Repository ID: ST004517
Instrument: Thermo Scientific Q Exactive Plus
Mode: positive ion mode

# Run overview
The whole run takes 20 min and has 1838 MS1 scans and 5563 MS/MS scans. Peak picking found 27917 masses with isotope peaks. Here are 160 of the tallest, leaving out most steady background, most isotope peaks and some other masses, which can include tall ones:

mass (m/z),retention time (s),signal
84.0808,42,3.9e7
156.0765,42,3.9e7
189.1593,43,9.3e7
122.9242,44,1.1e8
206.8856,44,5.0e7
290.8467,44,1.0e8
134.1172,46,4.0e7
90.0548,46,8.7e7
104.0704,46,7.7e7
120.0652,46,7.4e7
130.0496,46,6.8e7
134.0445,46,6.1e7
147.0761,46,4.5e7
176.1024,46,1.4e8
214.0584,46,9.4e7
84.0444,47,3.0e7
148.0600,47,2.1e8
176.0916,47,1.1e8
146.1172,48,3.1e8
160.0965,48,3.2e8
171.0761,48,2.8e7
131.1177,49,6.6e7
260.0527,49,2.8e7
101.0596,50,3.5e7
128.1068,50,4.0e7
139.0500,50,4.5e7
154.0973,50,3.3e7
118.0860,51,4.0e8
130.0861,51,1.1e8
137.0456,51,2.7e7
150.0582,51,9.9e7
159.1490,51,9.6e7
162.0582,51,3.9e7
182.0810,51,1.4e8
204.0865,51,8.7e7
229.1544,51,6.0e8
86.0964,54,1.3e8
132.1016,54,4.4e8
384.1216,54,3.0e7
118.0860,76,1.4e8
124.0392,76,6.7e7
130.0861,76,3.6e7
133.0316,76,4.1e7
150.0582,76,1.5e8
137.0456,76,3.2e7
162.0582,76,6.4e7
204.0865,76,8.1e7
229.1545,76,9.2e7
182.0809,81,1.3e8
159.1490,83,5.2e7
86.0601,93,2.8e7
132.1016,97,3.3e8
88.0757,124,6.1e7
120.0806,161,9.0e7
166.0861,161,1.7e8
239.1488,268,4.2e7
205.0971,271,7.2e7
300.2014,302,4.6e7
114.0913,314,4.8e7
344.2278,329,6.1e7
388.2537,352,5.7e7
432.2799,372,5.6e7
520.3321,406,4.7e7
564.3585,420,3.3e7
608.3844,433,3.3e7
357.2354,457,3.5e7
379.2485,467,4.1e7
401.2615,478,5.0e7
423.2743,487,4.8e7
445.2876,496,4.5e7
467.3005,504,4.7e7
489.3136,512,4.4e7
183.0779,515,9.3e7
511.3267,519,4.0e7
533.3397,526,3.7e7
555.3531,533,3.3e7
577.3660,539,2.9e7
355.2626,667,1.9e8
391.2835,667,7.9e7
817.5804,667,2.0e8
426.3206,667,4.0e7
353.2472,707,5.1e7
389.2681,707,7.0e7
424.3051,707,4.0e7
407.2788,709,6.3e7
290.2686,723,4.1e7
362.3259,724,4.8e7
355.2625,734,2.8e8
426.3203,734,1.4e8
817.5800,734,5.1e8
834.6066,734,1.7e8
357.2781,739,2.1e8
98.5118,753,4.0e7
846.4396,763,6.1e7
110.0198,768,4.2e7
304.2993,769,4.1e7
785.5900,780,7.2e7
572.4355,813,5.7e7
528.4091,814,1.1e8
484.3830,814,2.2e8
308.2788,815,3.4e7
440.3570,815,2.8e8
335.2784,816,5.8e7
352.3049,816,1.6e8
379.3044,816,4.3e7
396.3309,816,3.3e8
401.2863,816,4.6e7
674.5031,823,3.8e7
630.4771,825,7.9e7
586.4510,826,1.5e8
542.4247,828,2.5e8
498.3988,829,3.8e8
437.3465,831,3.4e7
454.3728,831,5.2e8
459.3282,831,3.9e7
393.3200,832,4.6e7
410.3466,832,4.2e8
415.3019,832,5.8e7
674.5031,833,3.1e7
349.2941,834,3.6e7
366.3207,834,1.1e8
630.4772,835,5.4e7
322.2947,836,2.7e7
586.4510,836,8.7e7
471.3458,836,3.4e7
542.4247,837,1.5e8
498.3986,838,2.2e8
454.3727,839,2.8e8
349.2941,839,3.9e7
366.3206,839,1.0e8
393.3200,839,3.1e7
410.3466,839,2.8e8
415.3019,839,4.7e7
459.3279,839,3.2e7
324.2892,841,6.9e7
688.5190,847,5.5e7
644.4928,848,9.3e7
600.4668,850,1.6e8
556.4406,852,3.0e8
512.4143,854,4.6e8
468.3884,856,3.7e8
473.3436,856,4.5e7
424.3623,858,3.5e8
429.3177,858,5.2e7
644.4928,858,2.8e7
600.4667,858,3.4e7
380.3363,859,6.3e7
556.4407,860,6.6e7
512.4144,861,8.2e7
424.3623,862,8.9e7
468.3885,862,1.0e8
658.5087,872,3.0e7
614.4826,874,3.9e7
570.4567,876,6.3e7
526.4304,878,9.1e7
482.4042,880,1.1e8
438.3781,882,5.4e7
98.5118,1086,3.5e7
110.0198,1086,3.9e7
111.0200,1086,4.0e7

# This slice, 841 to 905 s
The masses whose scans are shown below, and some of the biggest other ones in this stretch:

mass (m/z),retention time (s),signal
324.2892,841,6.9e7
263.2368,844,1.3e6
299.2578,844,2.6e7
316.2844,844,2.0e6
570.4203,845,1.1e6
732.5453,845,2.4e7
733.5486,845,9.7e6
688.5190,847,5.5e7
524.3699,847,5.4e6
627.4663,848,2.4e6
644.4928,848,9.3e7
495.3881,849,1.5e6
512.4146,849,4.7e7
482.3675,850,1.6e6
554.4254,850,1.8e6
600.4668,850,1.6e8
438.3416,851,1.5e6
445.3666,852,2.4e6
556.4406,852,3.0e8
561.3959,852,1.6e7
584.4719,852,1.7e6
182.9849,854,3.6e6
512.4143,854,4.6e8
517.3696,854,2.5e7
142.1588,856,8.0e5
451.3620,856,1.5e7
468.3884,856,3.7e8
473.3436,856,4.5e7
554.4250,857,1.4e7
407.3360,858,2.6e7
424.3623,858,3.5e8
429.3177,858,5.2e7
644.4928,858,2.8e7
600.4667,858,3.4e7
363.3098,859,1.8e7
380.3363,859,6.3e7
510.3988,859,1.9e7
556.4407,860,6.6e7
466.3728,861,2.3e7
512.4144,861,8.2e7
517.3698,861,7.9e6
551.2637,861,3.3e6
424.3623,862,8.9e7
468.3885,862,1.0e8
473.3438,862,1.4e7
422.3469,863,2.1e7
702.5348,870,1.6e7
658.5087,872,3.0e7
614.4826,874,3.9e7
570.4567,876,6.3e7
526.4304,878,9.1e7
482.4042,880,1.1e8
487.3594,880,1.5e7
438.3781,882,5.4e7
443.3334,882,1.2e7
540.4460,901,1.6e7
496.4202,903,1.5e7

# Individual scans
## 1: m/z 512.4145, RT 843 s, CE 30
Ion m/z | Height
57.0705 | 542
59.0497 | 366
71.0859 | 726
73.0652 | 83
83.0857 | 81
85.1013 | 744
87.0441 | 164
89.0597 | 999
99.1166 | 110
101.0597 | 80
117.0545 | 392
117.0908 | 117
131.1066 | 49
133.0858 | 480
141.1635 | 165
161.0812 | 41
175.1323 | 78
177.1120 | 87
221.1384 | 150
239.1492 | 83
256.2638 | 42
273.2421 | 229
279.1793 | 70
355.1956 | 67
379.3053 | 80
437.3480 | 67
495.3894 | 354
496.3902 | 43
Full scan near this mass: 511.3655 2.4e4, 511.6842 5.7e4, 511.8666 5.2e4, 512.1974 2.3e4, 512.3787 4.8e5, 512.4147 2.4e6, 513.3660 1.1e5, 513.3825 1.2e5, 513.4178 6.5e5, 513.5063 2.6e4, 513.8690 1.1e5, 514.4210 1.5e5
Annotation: [M+NH4]+ of C26H54O8; a weak lead is Dodecylheptaglycol, CCCCCCCCCCCCOCCOCCOCCOCCOCCOCCOCCO or something close to it. Class: Organooxygen compounds.
Annotated peaks:
495.3894: C26H55O8+
437.3480: C23H49O7+
379.3053: C20H43O6+
279.1793: C13H27O6+
273.2421: C16H33O3+
256.2638: C16H34NO+
239.1492: C10H23O6+
221.1384: C10H21O5+
177.1120: C8H17O4+
175.1323: C9H19O3+
161.0812: C7H13O4+
141.1635: C10H21+
133.0858: C6H13O3+
131.1066: C7H15O2+
117.0908: C6H13O2+
117.0545: C5H9O3+
101.0597: C5H9O2+
99.1166: C7H15+
89.0597: C4H9O2+
87.0441: C4H7O2+
85.1013: C6H13+
83.0857: C6H11+
73.0652: C4H9O+
71.0859: C5H11+
59.0497: C3H7O+
57.0705: C4H9+

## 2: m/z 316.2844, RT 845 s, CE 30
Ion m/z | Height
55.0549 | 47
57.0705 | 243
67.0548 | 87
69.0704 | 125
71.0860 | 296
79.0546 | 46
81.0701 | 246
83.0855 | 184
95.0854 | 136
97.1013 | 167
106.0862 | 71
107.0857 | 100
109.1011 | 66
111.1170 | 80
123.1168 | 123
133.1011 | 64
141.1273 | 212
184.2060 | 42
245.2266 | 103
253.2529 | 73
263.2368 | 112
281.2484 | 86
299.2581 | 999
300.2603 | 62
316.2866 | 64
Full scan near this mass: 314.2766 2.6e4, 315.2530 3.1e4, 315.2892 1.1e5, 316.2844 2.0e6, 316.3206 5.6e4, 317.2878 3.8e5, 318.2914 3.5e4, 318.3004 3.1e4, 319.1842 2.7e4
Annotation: C18H38NO3+; most likely C18H34O3 as [M+NH4]+. No structure assigned.
Chance of each structure for C18H34O3 [M+NH4]+:
10-Oxooctadecanoic acid, CCCCCCCCC(=O)CCCCCCCCC(=O)O 0.27
FA 18:1+1O, CCCCCCCCC1OC1CCCCCCCC(=O)O 0.24
13-oxo-octadecanoic acid, CCCCCC(=O)CCCCCCCCCCCC(=O)O 0.03
8-oxo-octadecanoic acid, CCCCCCCCCCC(=O)CCCCCCC(=O)O 0.03
other 0.43
Annotated peaks:
316.2866: C18H38NO3+ (precursor)
299.2581: C18H35O3+
281.2484: C18H33O2+
263.2368: C18H31O+
253.2529: C17H33O+
245.2266: C18H29+
184.2060: C12H26N+
141.1273: C9H17O+
133.1011: C10H13+
123.1168: C9H15+
111.1170: C8H15+
109.1011: C8H13+
107.0857: C8H11+
97.1013: C7H13+
95.0854: C7H11+
83.0855: C6H11+
81.0701: C6H9+
79.0546: C6H7+
71.0860: C5H11+
69.0704: C5H9+
67.0548: C5H7+
57.0705: C4H9+
55.0549: C4H7+

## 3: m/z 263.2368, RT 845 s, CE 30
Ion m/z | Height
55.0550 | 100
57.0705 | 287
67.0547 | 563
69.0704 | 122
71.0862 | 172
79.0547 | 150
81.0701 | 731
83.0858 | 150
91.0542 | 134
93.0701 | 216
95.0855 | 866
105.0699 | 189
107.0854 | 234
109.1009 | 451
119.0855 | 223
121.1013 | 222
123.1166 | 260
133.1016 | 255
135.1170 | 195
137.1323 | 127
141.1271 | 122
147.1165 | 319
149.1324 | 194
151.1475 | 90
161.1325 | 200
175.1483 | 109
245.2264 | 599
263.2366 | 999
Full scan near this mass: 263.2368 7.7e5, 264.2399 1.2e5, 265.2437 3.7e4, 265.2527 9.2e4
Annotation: Comes out with scan 2, and the two masses fit one molecule, C18H34O3, as [M+NH4]+ there and [M+H-2H2O]+ here. So this ion is probably C18H31O+.
Annotated peaks:
263.2366: C18H31O+ (precursor)
245.2264: C18H29+
175.1483: C13H19+
161.1325: C12H17+
151.1475: C11H19+
149.1324: C11H17+
147.1165: C11H15+
141.1271: C9H17O+
137.1323: C10H17+
135.1170: C10H15+
133.1016: C10H13+
123.1166: C9H15+
121.1013: C9H13+
119.0855: C9H11+
109.1009: C8H13+
107.0854: C8H11+
105.0699: C8H9+
95.0855: C7H11+
93.0701: C7H9+
91.0542: C7H7+
83.0858: C6H11+
81.0701: C6H9+
79.0547: C6H7+
71.0862: C5H11+
69.0704: C5H9+
67.0547: C5H7+
57.0705: C4H9+
55.0550: C4H7+

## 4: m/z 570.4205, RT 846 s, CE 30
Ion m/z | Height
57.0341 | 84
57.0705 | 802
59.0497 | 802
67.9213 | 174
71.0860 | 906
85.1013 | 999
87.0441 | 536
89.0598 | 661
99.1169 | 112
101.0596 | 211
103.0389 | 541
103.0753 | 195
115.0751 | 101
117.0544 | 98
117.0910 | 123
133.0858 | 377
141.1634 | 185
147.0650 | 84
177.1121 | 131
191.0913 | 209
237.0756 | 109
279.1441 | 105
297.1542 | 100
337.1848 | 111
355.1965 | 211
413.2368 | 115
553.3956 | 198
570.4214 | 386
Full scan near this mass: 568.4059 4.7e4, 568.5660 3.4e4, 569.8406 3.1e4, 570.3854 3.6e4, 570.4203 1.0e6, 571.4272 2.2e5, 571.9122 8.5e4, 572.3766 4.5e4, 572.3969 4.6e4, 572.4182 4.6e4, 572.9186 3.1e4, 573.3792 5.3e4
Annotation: C28H60NO10+; most likely C28H56O10 as [M+NH4]+. No structure assigned. Class: Carboxylic acids and derivatives.
Annotated peaks:
570.4214: C28H60NO10+ (precursor)
553.3956: C28H57O10+
413.2368: C18H37O10+
355.1965: C15H31O9+
297.1542: C12H25O8+
279.1441: C12H23O7+
237.0756: C12H13O5+
191.0913: C8H15O5+
177.1121: C8H17O4+
147.0650: C6H11O4+
141.1634: C10H21+
133.0858: C6H13O3+
117.0910: C6H13O2+
117.0544: C5H9O3+
115.0751: C6H11O2+
103.0753: C5H11O2+
103.0389: C4H7O3+
101.0596: C5H9O2+
99.1169: C7H15+
89.0598: C4H9O2+
87.0441: C4H7O2+
85.1013: C6H13+
71.0860: C5H11+
59.0497: C3H7O+
57.0705: C4H9+
57.0341: C3H5O+

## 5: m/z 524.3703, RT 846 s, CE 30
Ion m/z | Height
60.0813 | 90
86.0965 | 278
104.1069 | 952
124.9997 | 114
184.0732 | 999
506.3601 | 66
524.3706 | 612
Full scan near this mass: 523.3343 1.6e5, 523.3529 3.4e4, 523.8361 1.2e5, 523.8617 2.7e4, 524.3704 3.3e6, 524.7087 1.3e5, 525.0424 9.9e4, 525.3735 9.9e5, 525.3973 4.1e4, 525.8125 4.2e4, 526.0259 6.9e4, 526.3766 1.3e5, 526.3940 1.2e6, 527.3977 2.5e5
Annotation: LPC 18:0, C26H54NO7P, [M+H]+; lysophosphatidylcholine by its class-specific fragments. Branching and the place of the chain on the backbone are not determined.
Annotated peaks:
524.3706: C26H55NO7P+ (precursor)
506.3601: C26H53NO6P+
184.0732: C5H15NO4P+
124.9997: C2H6O4P+
104.1069: C5H14NO+
86.0965: C5H12N+
60.0813: C3H10N+

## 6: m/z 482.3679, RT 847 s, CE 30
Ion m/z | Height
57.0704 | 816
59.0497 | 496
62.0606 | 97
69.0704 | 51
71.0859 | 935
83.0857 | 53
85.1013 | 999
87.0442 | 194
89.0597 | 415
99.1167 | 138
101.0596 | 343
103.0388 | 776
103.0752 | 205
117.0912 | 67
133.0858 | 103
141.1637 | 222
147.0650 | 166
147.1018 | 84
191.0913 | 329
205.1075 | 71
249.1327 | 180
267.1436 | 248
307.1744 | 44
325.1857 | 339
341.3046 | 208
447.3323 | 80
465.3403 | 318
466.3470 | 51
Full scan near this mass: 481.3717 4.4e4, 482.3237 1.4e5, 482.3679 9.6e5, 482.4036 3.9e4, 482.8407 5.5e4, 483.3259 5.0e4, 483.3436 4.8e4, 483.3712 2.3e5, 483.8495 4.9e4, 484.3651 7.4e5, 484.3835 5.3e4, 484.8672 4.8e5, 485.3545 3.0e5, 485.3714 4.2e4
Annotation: C24H52NO8+; most likely C24H48O8 as [M+NH4]+. No structure assigned. Class: Carboxylic acids and derivatives.
Annotated peaks:
465.3403: C24H49O8+
447.3323: C24H47O7+
341.3046: C21H41O3+
325.1857: C14H29O8+
267.1436: C11H23O7+
249.1327: C11H21O6+
205.1075: C9H17O5+
191.0913: C8H15O5+
147.1018: C7H15O3+
147.0650: C6H11O4+
141.1637: C10H21+
133.0858: C6H13O3+
117.0912: C6H13O2+
103.0752: C5H11O2+
103.0388: C4H7O3+
101.0596: C5H9O2+
99.1167: C7H15+
89.0597: C4H9O2+
87.0442: C4H7O2+
85.1013: C6H13+
83.0857: C6H11+
71.0859: C5H11+
69.0704: C5H9+
59.0497: C3H7O+
57.0704: C4H9+

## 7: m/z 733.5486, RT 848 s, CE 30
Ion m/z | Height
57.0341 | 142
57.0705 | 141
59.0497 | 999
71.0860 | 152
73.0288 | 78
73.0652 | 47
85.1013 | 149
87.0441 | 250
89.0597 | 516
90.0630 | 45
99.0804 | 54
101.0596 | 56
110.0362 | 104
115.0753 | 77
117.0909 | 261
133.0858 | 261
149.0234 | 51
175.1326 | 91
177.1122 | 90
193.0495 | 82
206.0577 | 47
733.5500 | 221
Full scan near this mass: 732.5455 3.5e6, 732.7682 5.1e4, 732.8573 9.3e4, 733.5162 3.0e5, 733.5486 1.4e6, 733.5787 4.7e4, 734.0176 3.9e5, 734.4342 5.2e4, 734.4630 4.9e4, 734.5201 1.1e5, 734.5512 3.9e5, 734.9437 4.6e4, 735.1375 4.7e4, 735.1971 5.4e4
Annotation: C36H78NO13+; most likely C36H74O13 as [M+NH4]+. No structure assigned. What was isolated is the M+1 isotope of that ion.

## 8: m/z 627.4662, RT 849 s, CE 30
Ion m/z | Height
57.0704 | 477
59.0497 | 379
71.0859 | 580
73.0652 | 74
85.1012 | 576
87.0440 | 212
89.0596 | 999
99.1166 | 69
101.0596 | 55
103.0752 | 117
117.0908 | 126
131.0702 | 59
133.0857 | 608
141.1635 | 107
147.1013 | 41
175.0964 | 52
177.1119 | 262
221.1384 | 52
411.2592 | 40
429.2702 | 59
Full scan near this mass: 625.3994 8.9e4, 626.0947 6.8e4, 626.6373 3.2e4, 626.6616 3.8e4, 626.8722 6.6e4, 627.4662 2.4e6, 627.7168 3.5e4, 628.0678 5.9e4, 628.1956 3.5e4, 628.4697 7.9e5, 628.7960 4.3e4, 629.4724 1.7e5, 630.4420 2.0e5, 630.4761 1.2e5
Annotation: C32H67O11+; most likely C32H66O11 as [M+H]+. No structure assigned. Class: Organooxygen compounds.
Chance of each structure for C32H66O11 [M+H]+:
CCCCCCCCCCCCOCCOCCOCCOCCOCCOCCOCCOCCOCCOCCO 0.50
CC(C)CC(C)CC(CC(C)C)OCCOCCOCCOCCOCCOCCOCCOCCOCCOCCO 0.05
other 0.45
Annotated peaks:
429.2702: C19H41O10+
411.2592: C19H39O9+
221.1384: C10H21O5+
177.1119: C8H17O4+
175.0964: C8H15O4+
147.1013: C7H15O3+
141.1635: C10H21+
133.0857: C6H13O3+
131.0702: C6H11O3+
117.0908: C6H13O2+
103.0752: C5H11O2+
101.0596: C5H9O2+
99.1166: C7H15+
89.0596: C4H9O2+
87.0440: C4H7O2+
85.1012: C6H13+
73.0652: C4H9O+
71.0859: C5H11+
59.0497: C3H7O+
57.0704: C4H9+

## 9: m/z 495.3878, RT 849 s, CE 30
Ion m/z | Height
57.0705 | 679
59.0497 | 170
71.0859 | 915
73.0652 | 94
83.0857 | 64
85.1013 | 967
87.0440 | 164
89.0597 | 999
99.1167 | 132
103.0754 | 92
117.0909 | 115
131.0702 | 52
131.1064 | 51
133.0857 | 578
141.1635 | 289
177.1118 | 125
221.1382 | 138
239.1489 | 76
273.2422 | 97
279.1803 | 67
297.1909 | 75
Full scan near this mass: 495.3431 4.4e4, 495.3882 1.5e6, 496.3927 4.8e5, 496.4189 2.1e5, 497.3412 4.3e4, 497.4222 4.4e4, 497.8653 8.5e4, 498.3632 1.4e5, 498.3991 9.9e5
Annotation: Comes out with scan 1, and together they fit one molecule, C26H54O8, as [M+NH4]+ there and [M+H]+ here. That would make the ion C26H55O8+.
Annotated peaks:
239.1489: C10H23O6+
221.1382: C10H21O5+
177.1118: C8H17O4+
133.0857: C6H13O3+
131.1064: C7H15O2+
99.1167: C7H15+
89.0597: C4H9O2+
87.0440: C4H7O2+
85.1013: C6H13+
83.0857: C6H11+
73.0652: C4H9O+
71.0859: C5H11+
57.0705: C4H9+

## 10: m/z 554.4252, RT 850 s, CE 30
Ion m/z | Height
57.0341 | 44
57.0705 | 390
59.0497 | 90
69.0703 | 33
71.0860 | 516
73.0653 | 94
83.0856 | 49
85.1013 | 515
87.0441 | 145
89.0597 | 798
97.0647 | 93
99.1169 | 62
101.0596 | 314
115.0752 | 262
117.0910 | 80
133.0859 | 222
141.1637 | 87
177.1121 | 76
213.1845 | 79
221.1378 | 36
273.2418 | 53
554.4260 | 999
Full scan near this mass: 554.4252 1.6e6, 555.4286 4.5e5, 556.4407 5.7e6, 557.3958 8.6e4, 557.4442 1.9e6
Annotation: C28H60NO9+; most likely C28H56O9 as [M+NH4]+. No structure assigned.
Annotated peaks:
554.4260: C28H60NO9+ (precursor)
273.2418: C16H33O3+
221.1378: C10H21O5+
213.1845: C13H25O2+
177.1121: C8H17O4+
141.1637: C10H21+
133.0859: C6H13O3+
117.0910: C6H13O2+
115.0752: C6H11O2+
101.0596: C5H9O2+
99.1169: C7H15+
97.0647: C6H9O+
89.0597: C4H9O2+
87.0441: C4H7O2+
85.1013: C6H13+
83.0856: C6H11+
73.0653: C4H9O+
71.0860: C5H11+
69.0703: C5H9+
59.0497: C3H7O+
57.0705: C4H9+
57.0341: C3H5O+

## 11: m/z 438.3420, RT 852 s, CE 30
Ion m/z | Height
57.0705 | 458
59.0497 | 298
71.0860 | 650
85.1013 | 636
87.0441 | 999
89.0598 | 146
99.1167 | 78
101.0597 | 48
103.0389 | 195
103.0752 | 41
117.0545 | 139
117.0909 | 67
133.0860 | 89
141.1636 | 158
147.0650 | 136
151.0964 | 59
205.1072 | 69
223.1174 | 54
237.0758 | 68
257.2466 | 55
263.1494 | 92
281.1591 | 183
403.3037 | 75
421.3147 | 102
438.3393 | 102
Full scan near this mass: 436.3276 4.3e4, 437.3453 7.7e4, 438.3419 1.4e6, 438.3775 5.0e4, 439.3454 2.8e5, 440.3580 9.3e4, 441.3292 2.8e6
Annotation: C22H48NO7+; most likely C22H44O7 as [M+NH4]+. No structure assigned.
Annotated peaks:
438.3393: C22H48NO7+ (precursor)
421.3147: C22H45O7+
403.3037: C22H43O6+
281.1591: C12H25O7+
257.2466: C16H33O2+
223.1174: C9H19O6+
205.1072: C9H17O5+
151.0964: C6H15O4+
147.0650: C6H11O4+
141.1636: C10H21+
133.0860: C6H13O3+
117.0909: C6H13O2+
117.0545: C5H9O3+
103.0752: C5H11O2+
103.0389: C4H7O3+
101.0597: C5H9O2+
99.1167: C7H15+
89.0598: C4H9O2+
87.0441: C4H7O2+
85.1013: C6H13+
71.0860: C5H11+
59.0497: C3H7O+
57.0705: C4H9+

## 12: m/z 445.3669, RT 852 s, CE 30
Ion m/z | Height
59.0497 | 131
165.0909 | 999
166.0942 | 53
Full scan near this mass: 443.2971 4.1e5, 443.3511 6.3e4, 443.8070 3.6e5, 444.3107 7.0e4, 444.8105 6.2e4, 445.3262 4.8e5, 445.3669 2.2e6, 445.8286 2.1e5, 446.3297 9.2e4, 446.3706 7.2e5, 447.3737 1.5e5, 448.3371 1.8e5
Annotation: Ion formula C29H49O3+; adduct and structure open. Class: Prenol lipids.
Annotated peaks:
165.0909: C10H13O2+
59.0497: C3H7O+

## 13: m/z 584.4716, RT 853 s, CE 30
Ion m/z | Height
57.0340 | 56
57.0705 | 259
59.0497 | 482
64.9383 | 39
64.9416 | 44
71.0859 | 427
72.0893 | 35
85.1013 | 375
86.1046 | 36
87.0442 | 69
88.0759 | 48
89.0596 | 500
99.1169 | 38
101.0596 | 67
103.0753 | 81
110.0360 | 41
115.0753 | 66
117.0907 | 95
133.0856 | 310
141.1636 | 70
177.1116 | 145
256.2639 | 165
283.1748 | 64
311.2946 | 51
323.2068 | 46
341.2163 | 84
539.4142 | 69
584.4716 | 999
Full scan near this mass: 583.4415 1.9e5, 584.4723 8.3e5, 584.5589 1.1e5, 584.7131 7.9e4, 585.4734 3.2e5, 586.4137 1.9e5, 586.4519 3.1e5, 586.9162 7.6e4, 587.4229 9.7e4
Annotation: Ion formula C30H66NO9+; adduct and structure open. Class: Organooxygen compounds.
Annotated peaks:
584.4716: C30H66NO9+ (precursor)
539.4142: C28H59O9+
341.2163: C15H33O8+
311.2946: C20H39O2+
283.1748: C12H27O7+
256.2639: C16H34NO+
177.1116: C8H17O4+
141.1636: C10H21+
133.0856: C6H13O3+
117.0907: C6H13O2+
115.0753: C6H11O2+
103.0753: C5H11O2+
101.0596: C5H9O2+
99.1169: C7H15+
89.0596: C4H9O2+
87.0442: C4H7O2+
85.1013: C6H13+
71.0859: C5H11+
59.0497: C3H7O+
57.0705: C4H9+
57.0340: C3H5O+

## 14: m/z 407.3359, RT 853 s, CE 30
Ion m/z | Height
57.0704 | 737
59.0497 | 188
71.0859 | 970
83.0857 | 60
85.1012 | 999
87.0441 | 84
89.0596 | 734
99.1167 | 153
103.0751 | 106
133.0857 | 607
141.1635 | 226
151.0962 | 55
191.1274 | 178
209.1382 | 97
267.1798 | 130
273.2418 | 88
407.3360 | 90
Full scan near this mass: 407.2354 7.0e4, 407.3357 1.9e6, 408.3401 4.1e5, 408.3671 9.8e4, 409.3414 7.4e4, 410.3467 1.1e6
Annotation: Ion formula C22H47O6+; adduct and structure open. Class: Organooxygen compounds.
Annotated peaks:
407.3360: C22H47O6+ (precursor)
273.2418: C16H33O3+
267.1798: C12H27O6+
209.1382: C9H21O5+
191.1274: C9H19O4+
151.0962: C6H15O4+
141.1635: C10H21+
103.0751: C5H11O2+
99.1167: C7H15+
87.0441: C4H7O2+
85.1012: C6H13+
83.0857: C6H11+
71.0859: C5H11+
59.0497: C3H7O+
57.0704: C4H9+

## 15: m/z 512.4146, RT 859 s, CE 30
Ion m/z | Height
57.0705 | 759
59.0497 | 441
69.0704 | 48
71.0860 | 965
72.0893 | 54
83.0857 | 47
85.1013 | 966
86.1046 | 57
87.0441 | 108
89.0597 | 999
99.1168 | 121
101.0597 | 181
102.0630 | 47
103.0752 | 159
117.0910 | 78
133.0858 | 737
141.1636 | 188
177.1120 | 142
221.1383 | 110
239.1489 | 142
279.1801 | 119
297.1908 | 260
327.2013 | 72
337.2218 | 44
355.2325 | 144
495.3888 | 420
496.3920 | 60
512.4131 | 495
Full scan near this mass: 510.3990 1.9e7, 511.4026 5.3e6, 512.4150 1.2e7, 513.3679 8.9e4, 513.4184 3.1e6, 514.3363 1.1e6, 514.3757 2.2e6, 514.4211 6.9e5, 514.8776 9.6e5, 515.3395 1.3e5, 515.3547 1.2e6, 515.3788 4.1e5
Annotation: [M+NH4]+ of C26H54O8; a weak lead is Dodecylheptaglycol, CCCCCCCCCCCCOCCOCCOCCOCCOCCOCCOCCO or something close to it. Class: Organooxygen compounds.
Annotated peaks:
512.4131: C26H58NO8+ (precursor)
495.3888: C26H55O8+
355.2325: C16H35O8+
327.2013: C14H31O8+
297.1908: C13H29O7+
279.1801: C13H27O6+
239.1489: C10H23O6+
221.1383: C10H21O5+
177.1120: C8H17O4+
141.1636: C10H21+
133.0858: C6H13O3+
117.0910: C6H13O2+
103.0752: C5H11O2+
101.0597: C5H9O2+
99.1168: C7H15+
89.0597: C4H9O2+
87.0441: C4H7O2+
85.1013: C6H13+
83.0857: C6H11+
71.0860: C5H11+
69.0704: C5H9+
59.0497: C3H7O+
57.0705: C4H9+

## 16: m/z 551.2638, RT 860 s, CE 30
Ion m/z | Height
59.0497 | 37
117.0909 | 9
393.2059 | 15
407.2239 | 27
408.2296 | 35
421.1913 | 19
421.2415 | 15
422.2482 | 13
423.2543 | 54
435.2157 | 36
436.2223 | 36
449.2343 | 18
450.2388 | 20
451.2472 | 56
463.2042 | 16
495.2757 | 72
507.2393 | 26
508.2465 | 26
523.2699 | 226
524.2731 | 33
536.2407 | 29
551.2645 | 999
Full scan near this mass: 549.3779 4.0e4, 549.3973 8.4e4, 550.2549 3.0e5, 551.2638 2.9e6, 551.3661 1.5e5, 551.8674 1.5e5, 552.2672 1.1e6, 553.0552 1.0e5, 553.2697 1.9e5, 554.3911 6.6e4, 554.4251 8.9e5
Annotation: Neutral losses: CO to 523.2699. By mass alone: 59.0497 C3H7O+. No confident formula. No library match.

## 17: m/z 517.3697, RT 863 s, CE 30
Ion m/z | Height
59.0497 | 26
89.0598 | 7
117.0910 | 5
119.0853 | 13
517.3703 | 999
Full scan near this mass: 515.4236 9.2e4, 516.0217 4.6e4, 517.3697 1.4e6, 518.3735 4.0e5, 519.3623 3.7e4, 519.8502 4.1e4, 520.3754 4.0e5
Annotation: Comes out with scan 15, and the two masses fit one molecule, C26H54O8, as [M+NH4]+ there and [M+Na]+ here. The ion is then C26H54NaO8+.
Annotated peaks:
517.3703: C26H54NaO8+ (precursor)
119.0853: C9H11+
117.0910: C6H13O2+
89.0598: C4H9O2+
59.0497: C3H7O+

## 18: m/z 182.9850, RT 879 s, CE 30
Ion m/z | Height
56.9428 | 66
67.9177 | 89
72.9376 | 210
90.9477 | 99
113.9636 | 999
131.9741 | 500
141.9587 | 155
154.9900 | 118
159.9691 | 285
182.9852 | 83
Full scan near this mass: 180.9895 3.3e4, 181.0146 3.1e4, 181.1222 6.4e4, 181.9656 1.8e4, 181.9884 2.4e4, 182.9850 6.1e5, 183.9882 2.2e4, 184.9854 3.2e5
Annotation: Reads as inorganic or metal-containing ion.

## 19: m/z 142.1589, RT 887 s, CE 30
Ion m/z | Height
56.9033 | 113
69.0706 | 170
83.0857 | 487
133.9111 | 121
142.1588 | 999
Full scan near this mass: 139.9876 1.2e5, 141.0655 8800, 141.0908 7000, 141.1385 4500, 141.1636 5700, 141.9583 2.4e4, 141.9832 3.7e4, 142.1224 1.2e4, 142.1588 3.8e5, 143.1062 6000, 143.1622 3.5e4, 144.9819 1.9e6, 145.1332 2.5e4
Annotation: Ion formula C9H20N+; adduct and structure open. Class: Organonitrogen compounds.
Annotated peaks:
142.1588: C9H20N+ (precursor)
83.0857: C6H11+
69.0706: C5H9+

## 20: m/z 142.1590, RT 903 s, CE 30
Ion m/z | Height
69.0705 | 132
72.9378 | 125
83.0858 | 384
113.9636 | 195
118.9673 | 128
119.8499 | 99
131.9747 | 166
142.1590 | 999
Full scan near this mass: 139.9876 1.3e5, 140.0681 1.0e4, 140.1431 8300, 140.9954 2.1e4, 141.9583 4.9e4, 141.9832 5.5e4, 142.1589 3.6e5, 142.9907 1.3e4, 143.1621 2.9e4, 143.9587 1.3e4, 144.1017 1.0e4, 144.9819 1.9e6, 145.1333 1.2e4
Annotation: Ion formula C9H20N+; adduct and structure open.

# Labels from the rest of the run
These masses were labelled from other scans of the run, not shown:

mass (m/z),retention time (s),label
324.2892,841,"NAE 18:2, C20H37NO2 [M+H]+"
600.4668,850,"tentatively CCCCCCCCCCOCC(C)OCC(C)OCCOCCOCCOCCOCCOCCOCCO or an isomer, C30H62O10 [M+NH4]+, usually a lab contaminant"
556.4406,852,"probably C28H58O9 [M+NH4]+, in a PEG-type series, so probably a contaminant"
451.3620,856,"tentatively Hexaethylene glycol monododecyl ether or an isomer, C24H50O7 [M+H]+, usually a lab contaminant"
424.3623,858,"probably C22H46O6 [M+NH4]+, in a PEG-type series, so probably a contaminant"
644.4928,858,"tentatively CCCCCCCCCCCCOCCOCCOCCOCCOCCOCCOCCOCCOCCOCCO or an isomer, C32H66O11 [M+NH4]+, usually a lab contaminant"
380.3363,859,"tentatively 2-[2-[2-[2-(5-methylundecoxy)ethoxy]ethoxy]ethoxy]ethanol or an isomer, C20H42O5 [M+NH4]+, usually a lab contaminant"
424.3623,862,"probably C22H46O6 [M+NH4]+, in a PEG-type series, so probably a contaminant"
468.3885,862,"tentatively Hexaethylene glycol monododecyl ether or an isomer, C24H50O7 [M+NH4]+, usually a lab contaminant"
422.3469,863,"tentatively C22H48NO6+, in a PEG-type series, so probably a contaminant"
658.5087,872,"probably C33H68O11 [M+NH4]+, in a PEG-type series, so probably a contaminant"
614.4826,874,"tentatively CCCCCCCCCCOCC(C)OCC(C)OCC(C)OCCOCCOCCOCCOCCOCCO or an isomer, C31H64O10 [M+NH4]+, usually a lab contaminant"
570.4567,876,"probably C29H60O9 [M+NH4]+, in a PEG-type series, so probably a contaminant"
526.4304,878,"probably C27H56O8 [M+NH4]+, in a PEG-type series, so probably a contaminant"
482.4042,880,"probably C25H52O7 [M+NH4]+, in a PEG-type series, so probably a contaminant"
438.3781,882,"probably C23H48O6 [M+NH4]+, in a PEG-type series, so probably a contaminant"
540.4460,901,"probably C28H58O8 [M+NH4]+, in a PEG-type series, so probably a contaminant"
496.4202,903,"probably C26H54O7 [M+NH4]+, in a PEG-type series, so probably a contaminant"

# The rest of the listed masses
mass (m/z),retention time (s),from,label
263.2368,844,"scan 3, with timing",probably [M+H-2H2O]+ of the molecule that gives 316.2844 (C18H34O3)
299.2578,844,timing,probably [M+H]+ of the molecule that gives 316.2844 (C18H34O3)
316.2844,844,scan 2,probably C18H34O3 [M+NH4]+
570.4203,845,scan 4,probably C28H56O10 [M+NH4]+
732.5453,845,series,"likely a PEG-type polymer or detergent, in a series with steps of C2H4O"
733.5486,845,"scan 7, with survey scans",probably an isotope peak of 732.5453
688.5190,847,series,"likely a PEG-type polymer or detergent, in a series with steps of C2H4O"
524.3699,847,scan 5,"LPC 18:0, C26H54NO7P [M+H]+"
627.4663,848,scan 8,"probably C32H66O11 [M+H]+, in a PEG-type series, so probably a contaminant"
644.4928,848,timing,"probably [M+NH4]+ of the molecule that gives 627.4663 (C32H66O11), in a PEG-type series, so probably a contaminant"
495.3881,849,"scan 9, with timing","probably [M+H]+ of the molecule that gives 512.4146 (tentatively Dodecylheptaglycol or an isomer), usually a lab contaminant"
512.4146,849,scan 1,"tentatively Dodecylheptaglycol or an isomer, C26H54O8 [M+NH4]+, usually a lab contaminant"
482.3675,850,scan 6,probably C24H48O8 [M+NH4]+
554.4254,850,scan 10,probably C28H56O9 [M+NH4]+
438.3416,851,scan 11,probably C22H44O7 [M+NH4]+
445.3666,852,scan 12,C29H49O3+
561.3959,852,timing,"probably [M+Na]+ of the molecule that gives 556.4406 (C28H58O9), in a PEG-type series, so probably a contaminant"
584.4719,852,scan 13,C30H66NO9+
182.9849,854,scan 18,probably an inorganic or metal-containing ion
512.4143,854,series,"likely a PEG-type polymer or detergent, in a series with steps of C2H4O"
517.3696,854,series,"likely a PEG-type polymer or detergent, in a series with steps of C2H4O"
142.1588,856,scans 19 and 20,C9H20N+
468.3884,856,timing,"probably [M+NH4]+ of the molecule that gives 451.3620 (tentatively Hexaethylene glycol monododecyl ether or an isomer), usually a lab contaminant"
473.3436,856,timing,"probably [M+Na]+ of the molecule that gives 451.3620 (tentatively Hexaethylene glycol monododecyl ether or an isomer), usually a lab contaminant"
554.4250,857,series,"likely a PEG-type polymer or detergent, in a series with steps of C2H4O"
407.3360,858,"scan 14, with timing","probably [M+H]+ of the molecule that gives 424.3623 (C22H46O6), in a PEG-type series, so probably a contaminant"
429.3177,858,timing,"probably [M+Na]+ of the molecule that gives 424.3623 (C22H46O6), in a PEG-type series, so probably a contaminant"
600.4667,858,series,"likely a PEG-type polymer or detergent, in a series with steps of C2H4O"
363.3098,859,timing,"probably [M+H]+ of the molecule that gives 380.3363 (C20H42O5), usually a lab contaminant"
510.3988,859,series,"likely a PEG-type polymer or detergent, in a series with steps of C2H4O"
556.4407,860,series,"likely a PEG-type polymer or detergent, in a series with steps of C2H4O"
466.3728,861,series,"likely a PEG-type polymer or detergent, in a series with steps of C2H4O"
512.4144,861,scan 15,"tentatively Dodecylheptaglycol or an isomer, C26H54O8 [M+NH4]+, usually a lab contaminant"
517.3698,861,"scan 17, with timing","probably [M+Na]+ of the molecule that gives 512.4144 (tentatively Dodecylheptaglycol or an isomer), usually a lab contaminant"
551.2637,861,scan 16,unknown
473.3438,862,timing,"probably [M+Na]+ of the molecule that gives 468.3885 (tentatively Hexaethylene glycol monododecyl ether or an isomer), usually a lab contaminant"
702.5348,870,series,"likely a PEG-type polymer or detergent, in a series with steps of C2H4O"
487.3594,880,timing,"probably [M+Na]+ of the molecule that gives 482.4042 (C25H52O7), in a PEG-type series, so probably a contaminant"
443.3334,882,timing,"probably [M+Na]+ of the molecule that gives 438.3781 (C23H48O6), in a PEG-type series, so probably a contaminant"

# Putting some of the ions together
- At 844 s, 3 masses probably come from one molecule, C18H34O3: 316.2844 [M+NH4]+, 299.2578 [M+H]+ and 263.2368 [M+H-2H2O]+.
- At 848 s, 2 masses probably come from one molecule, C32H66O11, in a PEG-type series, so probably a contaminant: 627.4663 [M+H]+ and 644.4928 [M+NH4]+.
- At 849 s, 2 masses probably come from one molecule, tentatively Dodecylheptaglycol or an isomer (C26H54O8), usually a lab contaminant: 512.4146 [M+NH4]+ and 495.3881 [M+H]+.
- At 852 s, 2 masses probably come from one molecule, C28H58O9, in a PEG-type series, so probably a contaminant: 556.4406 [M+NH4]+ and 561.3959 [M+Na]+.
- At 856 s, 3 masses probably come from one molecule, tentatively Hexaethylene glycol monododecyl ether or an isomer (C24H50O7), usually a lab contaminant: 451.3620 [M+H]+, 473.3436 [M+Na]+ and 468.3884 [M+NH4]+.
- At 858 s, 3 masses probably come from one molecule, C22H46O6, in a PEG-type series, so probably a contaminant: 424.3623 [M+NH4]+, 407.3360 [M+H]+ and 429.3177 [M+Na]+.
- At 859 s, 2 masses probably come from one molecule, tentatively 2-[2-[2-[2-(5-methylundecoxy)ethoxy]ethoxy]ethoxy]ethanol or an isomer (C20H42O5), usually a lab contaminant: 380.3363 [M+NH4]+ and 363.3098 [M+H]+.
- At 861 s, 2 masses probably come from one molecule, tentatively Dodecylheptaglycol or an isomer (C26H54O8), usually a lab contaminant: 512.4144 [M+NH4]+ and 517.3698 [M+Na]+.
- At 862 s, 2 masses probably come from one molecule, tentatively Hexaethylene glycol monododecyl ether or an isomer (C24H50O7), usually a lab contaminant: 468.3885 [M+NH4]+ and 473.3438 [M+Na]+.
- At 880 s, 2 masses probably come from one molecule, C25H52O7, in a PEG-type series, so probably a contaminant: 482.4042 [M+NH4]+ and 487.3594 [M+Na]+.
- At 882 s, 2 masses probably come from one molecule, C23H48O6, in a PEG-type series, so probably a contaminant: 438.3781 [M+NH4]+ and 443.3334 [M+Na]+.